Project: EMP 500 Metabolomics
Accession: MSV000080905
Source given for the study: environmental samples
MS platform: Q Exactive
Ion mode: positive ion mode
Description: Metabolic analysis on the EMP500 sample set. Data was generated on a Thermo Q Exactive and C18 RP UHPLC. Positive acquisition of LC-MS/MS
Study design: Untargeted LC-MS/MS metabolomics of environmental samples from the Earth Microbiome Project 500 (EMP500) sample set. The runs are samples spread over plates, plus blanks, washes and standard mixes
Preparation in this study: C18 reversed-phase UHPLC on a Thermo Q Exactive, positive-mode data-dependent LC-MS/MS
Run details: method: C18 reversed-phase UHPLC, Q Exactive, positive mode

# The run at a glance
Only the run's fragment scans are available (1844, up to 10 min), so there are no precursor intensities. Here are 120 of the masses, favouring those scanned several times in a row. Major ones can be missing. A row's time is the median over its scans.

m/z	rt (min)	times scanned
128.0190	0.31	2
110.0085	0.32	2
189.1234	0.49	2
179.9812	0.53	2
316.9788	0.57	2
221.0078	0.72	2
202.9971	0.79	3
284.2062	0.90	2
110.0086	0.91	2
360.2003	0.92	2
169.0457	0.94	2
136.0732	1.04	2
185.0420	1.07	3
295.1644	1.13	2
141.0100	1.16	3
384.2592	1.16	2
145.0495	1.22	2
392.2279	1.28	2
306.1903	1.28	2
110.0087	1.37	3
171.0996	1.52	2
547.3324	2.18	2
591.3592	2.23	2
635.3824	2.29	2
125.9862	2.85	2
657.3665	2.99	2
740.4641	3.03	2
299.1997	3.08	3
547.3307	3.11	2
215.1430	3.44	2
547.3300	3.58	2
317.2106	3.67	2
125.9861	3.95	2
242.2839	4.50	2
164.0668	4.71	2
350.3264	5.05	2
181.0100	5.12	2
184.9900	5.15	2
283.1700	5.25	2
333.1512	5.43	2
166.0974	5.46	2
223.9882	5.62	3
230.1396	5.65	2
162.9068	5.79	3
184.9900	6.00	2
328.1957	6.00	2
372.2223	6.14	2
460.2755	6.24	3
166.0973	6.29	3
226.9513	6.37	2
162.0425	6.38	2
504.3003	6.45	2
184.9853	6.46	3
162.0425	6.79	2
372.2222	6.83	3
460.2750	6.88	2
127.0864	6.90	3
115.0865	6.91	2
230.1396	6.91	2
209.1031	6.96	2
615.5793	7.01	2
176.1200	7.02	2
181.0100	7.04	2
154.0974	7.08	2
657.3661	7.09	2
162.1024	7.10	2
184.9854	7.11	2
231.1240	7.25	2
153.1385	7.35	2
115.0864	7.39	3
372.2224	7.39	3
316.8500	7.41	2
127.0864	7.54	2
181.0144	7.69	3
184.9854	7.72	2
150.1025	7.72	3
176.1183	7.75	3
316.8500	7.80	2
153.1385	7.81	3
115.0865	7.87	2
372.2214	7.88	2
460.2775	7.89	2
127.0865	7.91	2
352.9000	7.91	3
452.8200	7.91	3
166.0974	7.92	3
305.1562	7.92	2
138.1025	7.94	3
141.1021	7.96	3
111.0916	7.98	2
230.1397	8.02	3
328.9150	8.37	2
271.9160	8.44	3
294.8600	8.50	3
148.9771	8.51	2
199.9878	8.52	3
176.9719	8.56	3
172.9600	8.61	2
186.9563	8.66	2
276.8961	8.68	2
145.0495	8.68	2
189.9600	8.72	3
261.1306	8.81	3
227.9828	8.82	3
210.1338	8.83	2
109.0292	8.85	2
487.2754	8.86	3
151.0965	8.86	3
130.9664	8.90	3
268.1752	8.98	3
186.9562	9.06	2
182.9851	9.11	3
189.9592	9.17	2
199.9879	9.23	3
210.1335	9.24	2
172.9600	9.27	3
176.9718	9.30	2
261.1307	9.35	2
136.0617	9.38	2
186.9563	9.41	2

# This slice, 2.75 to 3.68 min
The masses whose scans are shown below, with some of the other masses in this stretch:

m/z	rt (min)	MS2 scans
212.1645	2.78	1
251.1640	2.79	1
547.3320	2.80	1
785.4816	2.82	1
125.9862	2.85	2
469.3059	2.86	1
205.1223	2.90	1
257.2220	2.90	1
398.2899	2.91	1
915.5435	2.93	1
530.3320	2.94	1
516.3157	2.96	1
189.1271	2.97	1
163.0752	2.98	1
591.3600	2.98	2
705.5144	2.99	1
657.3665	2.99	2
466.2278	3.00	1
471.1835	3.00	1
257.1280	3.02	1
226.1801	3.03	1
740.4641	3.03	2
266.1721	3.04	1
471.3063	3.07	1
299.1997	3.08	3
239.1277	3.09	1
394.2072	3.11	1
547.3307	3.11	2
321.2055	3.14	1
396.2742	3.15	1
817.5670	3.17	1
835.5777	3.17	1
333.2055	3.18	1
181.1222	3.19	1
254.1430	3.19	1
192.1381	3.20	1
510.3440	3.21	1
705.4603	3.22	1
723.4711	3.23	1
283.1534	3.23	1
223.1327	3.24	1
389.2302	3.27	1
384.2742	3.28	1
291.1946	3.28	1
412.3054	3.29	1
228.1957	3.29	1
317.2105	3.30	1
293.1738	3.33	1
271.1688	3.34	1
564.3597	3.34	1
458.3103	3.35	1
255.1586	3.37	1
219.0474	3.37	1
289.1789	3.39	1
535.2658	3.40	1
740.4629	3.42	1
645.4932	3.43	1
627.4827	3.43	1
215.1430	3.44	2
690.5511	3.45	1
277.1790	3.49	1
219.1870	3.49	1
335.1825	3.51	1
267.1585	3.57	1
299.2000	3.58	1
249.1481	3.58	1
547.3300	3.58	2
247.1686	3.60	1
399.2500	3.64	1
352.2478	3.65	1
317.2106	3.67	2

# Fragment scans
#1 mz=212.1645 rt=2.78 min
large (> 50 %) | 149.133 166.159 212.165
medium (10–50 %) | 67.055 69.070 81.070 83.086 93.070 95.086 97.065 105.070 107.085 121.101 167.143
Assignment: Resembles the [M+H-H2O]+ spectrum of Dodecanedioic acid (O=C(O)CCCCCCCCCCC(=O)O, m/z 213.1485); the precursor differs by +HN -O. Ion formula C12H22NO2+. Treat the relationship as a lead only.
Assigned peaks: 212.165 C12H22NO2+ precursor; 167.143 C11H19O+ (CH3NO lost); 166.159 C11H20N+ (CH2O2 lost); 149.133 C11H17+ (CH5NO2 lost); 121.101 C9H13+ (C3H9NO2 lost); 107.085 C8H11+; 105.070 C8H9+; 97.065 C6H9O+; 95.086 C7H11+; 93.070 C7H9+; 83.086 C6H11+; 81.070 C6H9+; 69.070 C5H9+; 67.055 C5H7+

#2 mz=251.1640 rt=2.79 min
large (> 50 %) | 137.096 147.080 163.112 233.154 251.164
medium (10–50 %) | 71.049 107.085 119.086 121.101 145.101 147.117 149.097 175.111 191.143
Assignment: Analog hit: 1-methyl-4-(6-methylhept-5-en-2-yl)-2,3-dioxabicyclo[2.2.2]oct-5-ene | CC(C)=CCCC(C)C12C=CC(C)(CC1)OO2 | [M+H]+ | delta +13.9793 | +O -H2. Ion C15H23O3+, neutral C15H22O3. The scaffold is a hypothesis.
Assigned peaks: 251.164 C15H23O3+ precursor; 233.154 C15H21O2+ (H2O lost); 191.143 C13H19O+ (C2H4O2 lost); 175.111 C12H15O+ (C3H8O2 lost); 163.112 C11H15O+ (C4H8O2 lost); 149.097 C10H13O+; 147.117 C11H15+; 147.080 C10H11O+; 145.101 C11H13+; 137.096 C9H13O+; 121.101 C9H13+; 119.086 C9H11+; 107.085 C8H11+; 71.049 C4H7O+

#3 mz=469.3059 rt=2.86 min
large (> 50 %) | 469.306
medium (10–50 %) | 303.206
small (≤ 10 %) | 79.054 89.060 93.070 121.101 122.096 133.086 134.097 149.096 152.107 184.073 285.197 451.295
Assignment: Ion formula C28H41N2O4+; adduct and structure open.
Assigned peaks: 469.306 C28H41N2O4+ precursor; 451.295 C28H39N2O3+ (H2O lost); 303.206 C18H27N2O2+; 285.197 C18H25N2O+; 152.107 C9H14NO+; 149.096 C10H13O+; 134.097 C9H12N+; 122.096 C8H12N+; 121.101 C9H13+; 93.070 C7H9+; 79.054 C6H7+

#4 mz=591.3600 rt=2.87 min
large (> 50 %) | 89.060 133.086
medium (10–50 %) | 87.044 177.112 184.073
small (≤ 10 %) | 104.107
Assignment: Formula C26H54O14, ion [M+H]+. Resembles HO-PEG13-OH (OCCOCCOCCOCCOCCOCCOCCOCCOCCOCCOCCOCCOCCO) but not peak for peak; possibly an isomer.
Assigned peaks: 177.112 C8H17O4+; 89.060 C4H9O2+; 87.044 C4H7O2+

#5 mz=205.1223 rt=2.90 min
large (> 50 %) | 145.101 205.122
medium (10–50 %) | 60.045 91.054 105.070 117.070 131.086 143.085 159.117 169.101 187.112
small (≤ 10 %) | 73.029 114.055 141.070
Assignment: Ion formula C13H17O2+; adduct and structure open.
Assigned peaks: 205.122 C13H17O2+ precursor; 187.112 C13H15O+ (H2O lost); 169.101 C13H13+ (2 H2O lost); 159.117 C12H15+ (CH2O2 lost); 145.101 C11H13+ (C2H4O2 lost); 143.085 C11H11+ (C2H6O2 lost); 141.070 C11H9+; 131.086 C10H11+ (C3H6O2 lost); 117.070 C9H9+ (C4H8O2 lost); 105.070 C8H9+; 91.054 C7H7+; 73.029 C3H5O2+

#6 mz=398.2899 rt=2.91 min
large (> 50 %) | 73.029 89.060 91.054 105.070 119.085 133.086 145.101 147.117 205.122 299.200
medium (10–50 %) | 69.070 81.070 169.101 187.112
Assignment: Ion formula C22H40NO5+; adduct and structure open.
Assigned peaks: 299.200 C20H27O2+; 205.122 C13H17O2+; 187.112 C13H15O+; 169.101 C13H13+; 147.117 C11H15+; 145.101 C11H13+; 119.085 C9H11+; 105.070 C8H9+; 91.054 C7H7+; 81.070 C6H9+; 73.029 C3H5O2+; 69.070 C5H9+

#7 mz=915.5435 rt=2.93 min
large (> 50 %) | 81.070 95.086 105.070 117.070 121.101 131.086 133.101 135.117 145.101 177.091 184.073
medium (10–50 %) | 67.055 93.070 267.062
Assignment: Fragments with one fitting formula: 145.101 C11H13+, 135.117 C10H15+, 131.086 C10H11+, 121.101 C9H13+, 117.070 C9H9+, 105.070 C8H9+, 95.086 C7H11+, 93.070 C7H9+, 81.070 C6H9+, 67.055 C5H7+. No confident formula. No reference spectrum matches.

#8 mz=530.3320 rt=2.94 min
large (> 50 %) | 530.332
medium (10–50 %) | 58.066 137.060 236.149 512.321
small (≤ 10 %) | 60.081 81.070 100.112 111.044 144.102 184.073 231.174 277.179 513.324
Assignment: Ion formula probably C27H48NO9+. This ion alone may not settle the call.
Assigned peaks: 530.332 C27H48NO9+ precursor; 512.321 C27H46NO8+ (H2O lost); 277.179 C17H25O3+; 236.149 C10H22NO5+; 231.174 C16H23O+; 144.102 C7H14NO2+; 137.060 C8H9O2+; 111.044 C6H7O2+; 100.112 C6H14N+; 81.070 C6H9+; 60.081 C3H10N+; 58.066 C3H8N+

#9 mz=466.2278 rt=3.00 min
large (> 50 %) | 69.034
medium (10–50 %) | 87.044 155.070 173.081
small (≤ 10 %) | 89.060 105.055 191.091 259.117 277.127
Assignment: [M+NH4]+ of C20H32O11; best candidate, uncertain: CC(O)CC(=O)OC(C)CC(=O)OC(C)CC(=O)OC(C)CC(=O)OC(C)CC(=O)O.
Assigned peaks: 277.127 C12H21O7+; 259.117 C12H19O6+; 191.091 C8H15O5+; 173.081 C8H13O4+; 155.070 C8H11O3+; 105.055 C4H9O3+; 89.060 C4H9O2+; 87.044 C4H7O2+; 69.034 C4H5O+
Chance of each structure for C20H32O11 [M+NH4]+: CC(O)CC(=O)OC(C)CC(=O)OC(C)CC(=O)OC(C)CC(=O)OC(C)CC(=O)O 0.68; not listed 0.32

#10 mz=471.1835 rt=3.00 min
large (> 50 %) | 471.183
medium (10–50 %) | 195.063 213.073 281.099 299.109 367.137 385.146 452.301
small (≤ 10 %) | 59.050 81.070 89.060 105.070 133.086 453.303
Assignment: Elutes with scan 9, and together they fit one molecule, C20H32O11, as [M+NH4]+ there and [M+Na]+ here. [M+Na]+ of C20H32O11, probably CC(O)CC(=O)OC(C)CC(=O)OC(C)CC(=O)OC(C)CC(=O)OC(C)CC(=O)O.
Assigned peaks: 471.183 C20H32NaO11+ precursor; 385.146 C16H26NaO9+ (C4H6O2 lost); 367.137 C16H24NaO8+; 299.109 C12H20NaO7+; 281.099 C12H18NaO6+; 213.073 C8H14NaO5+; 195.063 C8H12NaO4+; 105.070 C8H9+; 89.060 C4H9O2+; 81.070 C6H9+; 59.050 C3H7O+
Chance of each structure for C20H32O11 [M+Na]+: CC(O)CC(=O)OC(C)CC(=O)OC(C)CC(=O)OC(C)CC(=O)OC(C)CC(=O)O 0.74; not listed 0.26

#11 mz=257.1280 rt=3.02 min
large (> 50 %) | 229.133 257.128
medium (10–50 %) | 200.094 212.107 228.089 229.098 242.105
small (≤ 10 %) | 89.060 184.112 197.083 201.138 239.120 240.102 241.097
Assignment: Ion formula C15H17N2O2+; adduct and structure open.
Assigned peaks: 257.128 C15H17N2O2+ precursor; 242.105 C14H14N2O2+•; 241.097 C14H13N2O2+ (CH4 lost); 240.102 C15H14NO2+ (NH3 lost); 229.133 C14H17N2O+ (CO lost); 229.098 C13H13N2O2+ (C2H4 lost); 228.089 C13H12N2O2+•; 212.107 C14H14NO+ (CH3NO lost); 201.138 C13H17N2+ (C2O2 lost); 200.094 C12H12N2O+•; 197.083 C13H11NO+•; 184.112 C13H14N+ (C2H3NO2 lost)

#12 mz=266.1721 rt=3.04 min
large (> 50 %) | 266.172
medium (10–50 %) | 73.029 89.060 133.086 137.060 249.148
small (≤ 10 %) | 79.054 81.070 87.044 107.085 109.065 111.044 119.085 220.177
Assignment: Ion formula C13H25NNaO3+; adduct and structure open. This ion alone may not settle the call.
Assigned peaks: 266.172 C13H25NNaO3+ precursor; 137.060 C8H9O2+; 119.085 C9H11+; 111.044 C6H7O2+; 109.065 C7H9O+; 107.085 C8H11+; 87.044 C4H7O2+; 81.070 C6H9+; 79.054 C6H7+; 73.029 C3H5O2+

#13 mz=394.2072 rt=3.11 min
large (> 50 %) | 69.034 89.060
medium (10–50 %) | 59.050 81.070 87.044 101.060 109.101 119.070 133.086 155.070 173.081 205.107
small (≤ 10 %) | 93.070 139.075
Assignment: Likely formula C17H28O9 ([M+NH4]+, ion C17H32NO9+). This ion alone may not settle the call.
Assigned peaks: 205.107 C9H17O5+; 173.081 C8H13O4+; 155.070 C8H11O3+; 139.075 C8H11O2+; 119.070 C5H11O3+; 109.101 C8H13+; 101.060 C5H9O2+; 93.070 C7H9+; 89.060 C4H9O2+; 87.044 C4H7O2+; 81.070 C6H9+; 69.034 C4H5O+; 59.050 C3H7O+

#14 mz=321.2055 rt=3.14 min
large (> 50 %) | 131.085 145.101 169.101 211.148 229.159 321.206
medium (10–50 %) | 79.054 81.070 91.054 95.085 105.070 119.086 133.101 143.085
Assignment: Likely formula C19H28O4 ([M+H]+, ion C19H29O4+).
Assigned peaks: 321.206 C19H29O4+ precursor; 229.159 C16H21O+ (C3H8O3 lost); 211.148 C16H19+; 169.101 C13H13+; 145.101 C11H13+; 143.085 C11H11+; 131.085 C10H11+; 119.086 C9H11+; 105.070 C8H9+; 95.085 C7H11+; 91.054 C7H7+; 81.070 C6H9+; 79.054 C6H7+

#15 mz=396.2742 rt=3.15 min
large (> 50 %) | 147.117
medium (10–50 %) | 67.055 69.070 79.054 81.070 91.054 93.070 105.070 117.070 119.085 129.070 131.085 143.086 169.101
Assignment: Likely formula C22H34O5 ([M+NH4]+, ion C22H38NO5+).
Assigned peaks: 169.101 C13H13+; 147.117 C11H15+; 143.086 C11H11+; 131.085 C10H11+; 129.070 C10H9+; 119.085 C9H11+; 117.070 C9H9+; 105.070 C8H9+; 93.070 C7H9+; 91.054 C7H7+; 81.070 C6H9+; 79.054 C6H7+; 69.070 C5H9+; 67.055 C5H7+

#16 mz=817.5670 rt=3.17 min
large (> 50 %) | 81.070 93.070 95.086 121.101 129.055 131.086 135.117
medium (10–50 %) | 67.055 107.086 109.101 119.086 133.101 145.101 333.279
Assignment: Fragments with one fitting formula: 145.101 C11H13+, 135.117 C10H15+, 131.086 C10H11+, 129.055 C6H9O3+, 121.101 C9H13+, 119.086 C9H11+, 109.101 C8H13+, 107.086 C8H11+, 95.086 C7H11+, 93.070 C7H9+, 81.070 C6H9+, 67.055 C5H7+. No confident formula. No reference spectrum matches.

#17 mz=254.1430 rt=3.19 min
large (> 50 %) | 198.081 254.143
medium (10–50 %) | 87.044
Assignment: Irgarol, C11H19N5S, [M+H]+, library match (level 2). SMILES CSc1nc(NC2CC2)nc(NC(C)(C)C)n1.
Assigned peaks: 254.143 C11H20N5S+ precursor; 198.081 C7H12N5S+ from *Nc1nc(NC2CC2)nc(SC)n1

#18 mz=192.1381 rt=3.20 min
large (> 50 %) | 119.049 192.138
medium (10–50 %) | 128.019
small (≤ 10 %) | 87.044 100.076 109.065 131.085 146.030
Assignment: Ion formula C12H18NO+; adduct and structure open.
Assigned peaks: 192.138 C12H18NO+ precursor; 131.085 C10H11+ (C2H7NO lost); 119.049 C8H7O+ (C4H11N lost); 109.065 C7H9O+ (C5H9N lost); 100.076 C5H10NO+ (C7H8 lost)

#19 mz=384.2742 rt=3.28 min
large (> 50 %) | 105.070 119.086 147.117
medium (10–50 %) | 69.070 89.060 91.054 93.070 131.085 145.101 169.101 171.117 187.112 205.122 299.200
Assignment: Ion formula C21H38NO5+; adduct and structure open.
Assigned peaks: 299.200 C20H27O2+; 205.122 C13H17O2+; 187.112 C13H15O+; 171.117 C13H15+; 169.101 C13H13+; 147.117 C11H15+; 145.101 C11H13+; 131.085 C10H11+; 119.086 C9H11+; 105.070 C8H9+; 93.070 C7H9+; 91.054 C7H7+; 69.070 C5H9+

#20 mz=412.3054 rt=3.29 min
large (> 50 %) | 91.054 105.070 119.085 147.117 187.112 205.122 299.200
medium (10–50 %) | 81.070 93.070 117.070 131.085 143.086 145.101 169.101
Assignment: Ion formula C23H42NO5+; adduct and structure open.
Assigned peaks: 299.200 C20H27O2+; 205.122 C13H17O2+; 187.112 C13H15O+; 169.101 C13H13+; 147.117 C11H15+; 145.101 C11H13+; 143.086 C11H11+; 131.085 C10H11+; 119.085 C9H11+; 117.070 C9H9+; 105.070 C8H9+; 93.070 C7H9+; 91.054 C7H7+; 81.070 C6H9+

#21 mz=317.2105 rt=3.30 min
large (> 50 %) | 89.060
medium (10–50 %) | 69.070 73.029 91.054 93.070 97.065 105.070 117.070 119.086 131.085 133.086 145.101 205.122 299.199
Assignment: Ion formula C20H29O3+; adduct and structure open.
Assigned peaks: 205.122 C13H17O2+; 145.101 C11H13+; 131.085 C10H11+; 119.086 C9H11+; 117.070 C9H9+; 105.070 C8H9+; 97.065 C6H9O+; 93.070 C7H9+; 91.054 C7H7+; 73.029 C3H5O2+; 69.070 C5H9+

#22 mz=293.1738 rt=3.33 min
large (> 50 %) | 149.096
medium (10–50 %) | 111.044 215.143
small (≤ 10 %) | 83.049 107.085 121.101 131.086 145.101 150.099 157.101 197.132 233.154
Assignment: Ion formula C17H25O4+; adduct and structure open.
Assigned peaks: 233.154 C15H21O2+ (C2H4O2 lost); 215.143 C15H19O+ (C2H6O3 lost); 197.132 C15H17+; 157.101 C12H13+; 149.096 C10H13O+; 145.101 C11H13+; 131.086 C10H11+; 121.101 C9H13+; 111.044 C6H7O2+; 107.085 C8H11+; 83.049 C5H7O+

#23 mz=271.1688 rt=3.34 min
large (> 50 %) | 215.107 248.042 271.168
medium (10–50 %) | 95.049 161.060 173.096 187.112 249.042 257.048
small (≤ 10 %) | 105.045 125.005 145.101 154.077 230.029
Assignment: Ion formula C18H23O2+; adduct and structure open. This scan alone may not settle the call.
Assigned peaks: 271.168 C18H23O2+ precursor; 215.107 C14H15O2+ (C4H8 lost); 187.112 C13H15O+ (C5H8O lost); 173.096 C12H13O+ (C6H10O lost); 161.060 C10H9O2+; 145.101 C11H13+; 95.049 C6H7O+

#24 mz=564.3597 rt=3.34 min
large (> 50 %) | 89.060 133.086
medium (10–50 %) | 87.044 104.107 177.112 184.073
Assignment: Ion formula C24H54NO13+; adduct and structure open.
Assigned peaks: 177.112 C8H17O4+; 89.060 C4H9O2+; 87.044 C4H7O2+

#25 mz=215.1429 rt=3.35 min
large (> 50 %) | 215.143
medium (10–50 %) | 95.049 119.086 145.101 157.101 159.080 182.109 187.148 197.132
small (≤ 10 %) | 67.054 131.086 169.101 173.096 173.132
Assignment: Ion formula C15H19O+; adduct and structure open.
Assigned peaks: 215.143 C15H19O+ precursor; 197.132 C15H17+ (H2O lost); 187.148 C14H19+ (CO lost); 182.109 C14H14+•; 173.132 C13H17+ (C2H2O lost); 173.096 C12H13O+ (C3H6 lost); 169.101 C13H13+ (C2H6O lost); 159.080 C11H11O+ (C4H8 lost); 157.101 C12H13+ (C3H6O lost); 145.101 C11H13+ (C4H6O lost); 131.086 C10H11+ (C5H8O lost); 119.086 C9H11+ (C6H8O lost); 95.049 C6H7O+; 67.054 C5H7+

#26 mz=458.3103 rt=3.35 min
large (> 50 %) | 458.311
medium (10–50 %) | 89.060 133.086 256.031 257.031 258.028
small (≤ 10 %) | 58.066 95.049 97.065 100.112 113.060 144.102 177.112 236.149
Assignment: Fragments with one fitting formula: 144.102 C7H14NO2+, 113.060 C6H9O2+, 100.112 C6H14N+, 97.065 C6H9O+, 95.049 C6H7O+, 89.060 C4H9O2+, 58.066 C3H8N+. No confident formula. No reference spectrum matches.

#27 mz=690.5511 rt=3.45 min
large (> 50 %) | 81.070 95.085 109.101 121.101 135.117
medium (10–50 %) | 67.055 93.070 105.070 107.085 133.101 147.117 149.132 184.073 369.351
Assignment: Ranked ion formulas (unconfirmed): C38H76NO9+, score 0.81. Assuming C38H76NO9+: assigned product ions: 369.351 C27H45+, 149.132 C11H17+, 147.117 C11H15+, 135.117 C10H15+, 121.101 C9H13+, 109.101 C8H13+, 107.085 C8H11+, 105.070 C8H9+, 95.085 C7H11+, 93.070 C7H9+, 81.070 C6H9+, 67.055 C5H7+. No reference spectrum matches.

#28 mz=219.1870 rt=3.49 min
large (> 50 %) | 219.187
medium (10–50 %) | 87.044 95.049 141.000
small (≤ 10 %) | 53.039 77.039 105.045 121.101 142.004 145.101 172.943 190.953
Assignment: Fragments with one fitting formula: 121.101 C9H13+, 105.045 C6H5N2+, 77.039 C6H5+, 53.039 C4H5+. No confident formula. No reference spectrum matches.

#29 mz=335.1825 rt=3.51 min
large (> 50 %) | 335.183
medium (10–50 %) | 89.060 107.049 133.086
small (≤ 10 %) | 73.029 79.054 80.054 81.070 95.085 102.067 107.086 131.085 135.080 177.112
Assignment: Ion formula C17H28NaO5+; adduct and structure open. This ion alone may not settle the call.
Assigned peaks: 335.183 C17H28NaO5+ precursor; 135.080 C9H11O+; 131.085 C10H11+; 107.086 C8H11+; 107.049 C7H7O+; 95.085 C7H11+; 81.070 C6H9+; 79.054 C6H7+; 73.029 C3H5O2+

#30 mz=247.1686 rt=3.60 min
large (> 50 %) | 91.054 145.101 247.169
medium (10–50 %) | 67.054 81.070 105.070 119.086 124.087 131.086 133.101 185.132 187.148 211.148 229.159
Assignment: Ion formula C16H23O2+; adduct and structure open.
Assigned peaks: 247.169 C16H23O2+ precursor; 229.159 C16H21O+ (H2O lost); 211.148 C16H19+ (2 H2O lost); 187.148 C14H19+ (C2H4O2 lost); 185.132 C14H17+ (C2H6O2 lost); 145.101 C11H13+; 131.086 C10H11+; 119.086 C9H11+; 105.070 C8H9+; 91.054 C7H7+; 81.070 C6H9+; 67.054 C5H7+

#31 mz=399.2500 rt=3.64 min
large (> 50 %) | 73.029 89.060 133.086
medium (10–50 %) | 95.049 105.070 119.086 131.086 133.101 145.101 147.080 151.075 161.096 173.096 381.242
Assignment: Ion formula probably C23H36NaO4+.
Assigned peaks: 173.096 C12H13O+; 161.096 C11H13O+; 151.075 C9H11O2+; 147.080 C10H11O+; 145.101 C11H13+; 131.086 C10H11+; 119.086 C9H11+; 105.070 C8H9+; 95.049 C6H7O+; 73.029 C3H5O2+

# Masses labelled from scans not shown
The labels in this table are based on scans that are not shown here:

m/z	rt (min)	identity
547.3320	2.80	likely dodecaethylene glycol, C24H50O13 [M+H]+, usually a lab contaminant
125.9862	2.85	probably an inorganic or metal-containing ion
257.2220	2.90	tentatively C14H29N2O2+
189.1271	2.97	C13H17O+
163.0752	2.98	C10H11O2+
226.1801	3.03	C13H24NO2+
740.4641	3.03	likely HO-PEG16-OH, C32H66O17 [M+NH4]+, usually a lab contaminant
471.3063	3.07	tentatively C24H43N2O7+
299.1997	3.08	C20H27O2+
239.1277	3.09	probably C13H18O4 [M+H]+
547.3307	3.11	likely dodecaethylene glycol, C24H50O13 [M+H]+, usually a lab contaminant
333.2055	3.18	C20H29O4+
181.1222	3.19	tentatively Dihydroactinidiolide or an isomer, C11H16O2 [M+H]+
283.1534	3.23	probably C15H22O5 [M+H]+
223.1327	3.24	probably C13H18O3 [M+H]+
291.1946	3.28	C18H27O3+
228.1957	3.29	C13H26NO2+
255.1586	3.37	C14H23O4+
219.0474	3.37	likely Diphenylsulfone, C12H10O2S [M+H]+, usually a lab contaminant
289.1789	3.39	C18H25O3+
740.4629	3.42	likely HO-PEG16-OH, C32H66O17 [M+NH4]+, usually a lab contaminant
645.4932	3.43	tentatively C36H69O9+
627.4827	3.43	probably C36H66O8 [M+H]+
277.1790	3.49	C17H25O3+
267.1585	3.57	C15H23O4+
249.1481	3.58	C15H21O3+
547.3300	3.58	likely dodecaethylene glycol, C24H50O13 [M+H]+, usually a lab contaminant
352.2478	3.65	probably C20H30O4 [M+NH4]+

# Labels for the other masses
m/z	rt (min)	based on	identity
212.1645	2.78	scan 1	C12H22NO2+
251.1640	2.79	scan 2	probably C15H22O3 [M+H]+
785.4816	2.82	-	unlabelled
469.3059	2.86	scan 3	C28H41N2O4+
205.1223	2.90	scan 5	C13H17O2+
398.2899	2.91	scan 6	C22H40NO5+
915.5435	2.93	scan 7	unlabelled
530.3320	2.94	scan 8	tentatively C27H48NO9+
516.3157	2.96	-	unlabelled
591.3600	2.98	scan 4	tentatively HO-PEG13-OH or an isomer, C26H54O14 [M+H]+, usually a lab contaminant
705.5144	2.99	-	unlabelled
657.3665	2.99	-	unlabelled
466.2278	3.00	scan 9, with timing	probably [M+NH4]+ of the molecule that gives 471.1835 (C20H32O11)
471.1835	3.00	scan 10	likely CC(O)CC(=O)OC(C)CC(=O)OC(C)CC(=O)OC(C)CC(=O)OC(C)CC(=O)O, C20H32O11 [M+Na]+
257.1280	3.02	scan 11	C15H17N2O2+
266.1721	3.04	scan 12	probably C13H25NNaO3+
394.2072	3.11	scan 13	probably C17H28O9 [M+NH4]+
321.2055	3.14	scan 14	probably C19H28O4 [M+H]+
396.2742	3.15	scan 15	probably C22H34O5 [M+NH4]+
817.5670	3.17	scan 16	unlabelled
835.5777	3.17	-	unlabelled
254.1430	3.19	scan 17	putatively Irgarol, C11H19N5S [M+H]+
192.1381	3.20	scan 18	C12H18NO+
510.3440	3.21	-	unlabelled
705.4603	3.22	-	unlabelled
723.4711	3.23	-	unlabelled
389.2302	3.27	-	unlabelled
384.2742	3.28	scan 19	C21H38NO5+
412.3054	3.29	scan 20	C23H42NO5+
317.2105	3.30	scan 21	C20H29O3+
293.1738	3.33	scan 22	C17H25O4+
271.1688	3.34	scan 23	probably C18H23O2+
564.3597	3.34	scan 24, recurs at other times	C24H54NO13+ (perhaps background, or a peak's tail)
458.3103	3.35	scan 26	unlabelled
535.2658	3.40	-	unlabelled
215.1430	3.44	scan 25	C15H19O+
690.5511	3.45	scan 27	unlabelled
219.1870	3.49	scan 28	unlabelled
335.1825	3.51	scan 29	probably C17H28NaO5+
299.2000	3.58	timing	probably [M+H-2H2O]+ of the molecule that gives 352.2478 (C20H30O4)
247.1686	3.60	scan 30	C16H23O2+
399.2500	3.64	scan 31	tentatively C23H36NaO4+
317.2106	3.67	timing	probably [M+H-H2O]+ of the molecule that gives 352.2478 (C20H30O4)

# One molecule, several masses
- At 3.00 min, 2 masses probably come from one molecule, likely CC(O)CC(=O)OC(C)CC(=O)OC(C)CC(=O)OC(C)CC(=O)OC(C)CC(=O)O (C20H32O11): 471.1835 [M+Na]+ and 466.2278 [M+NH4]+.
- At 3.65 min, 3 masses probably come from one molecule, C20H30O4: 352.2478 [M+NH4]+, 317.2106 [M+H-H2O]+ and 299.2000 [M+H-2H2O]+.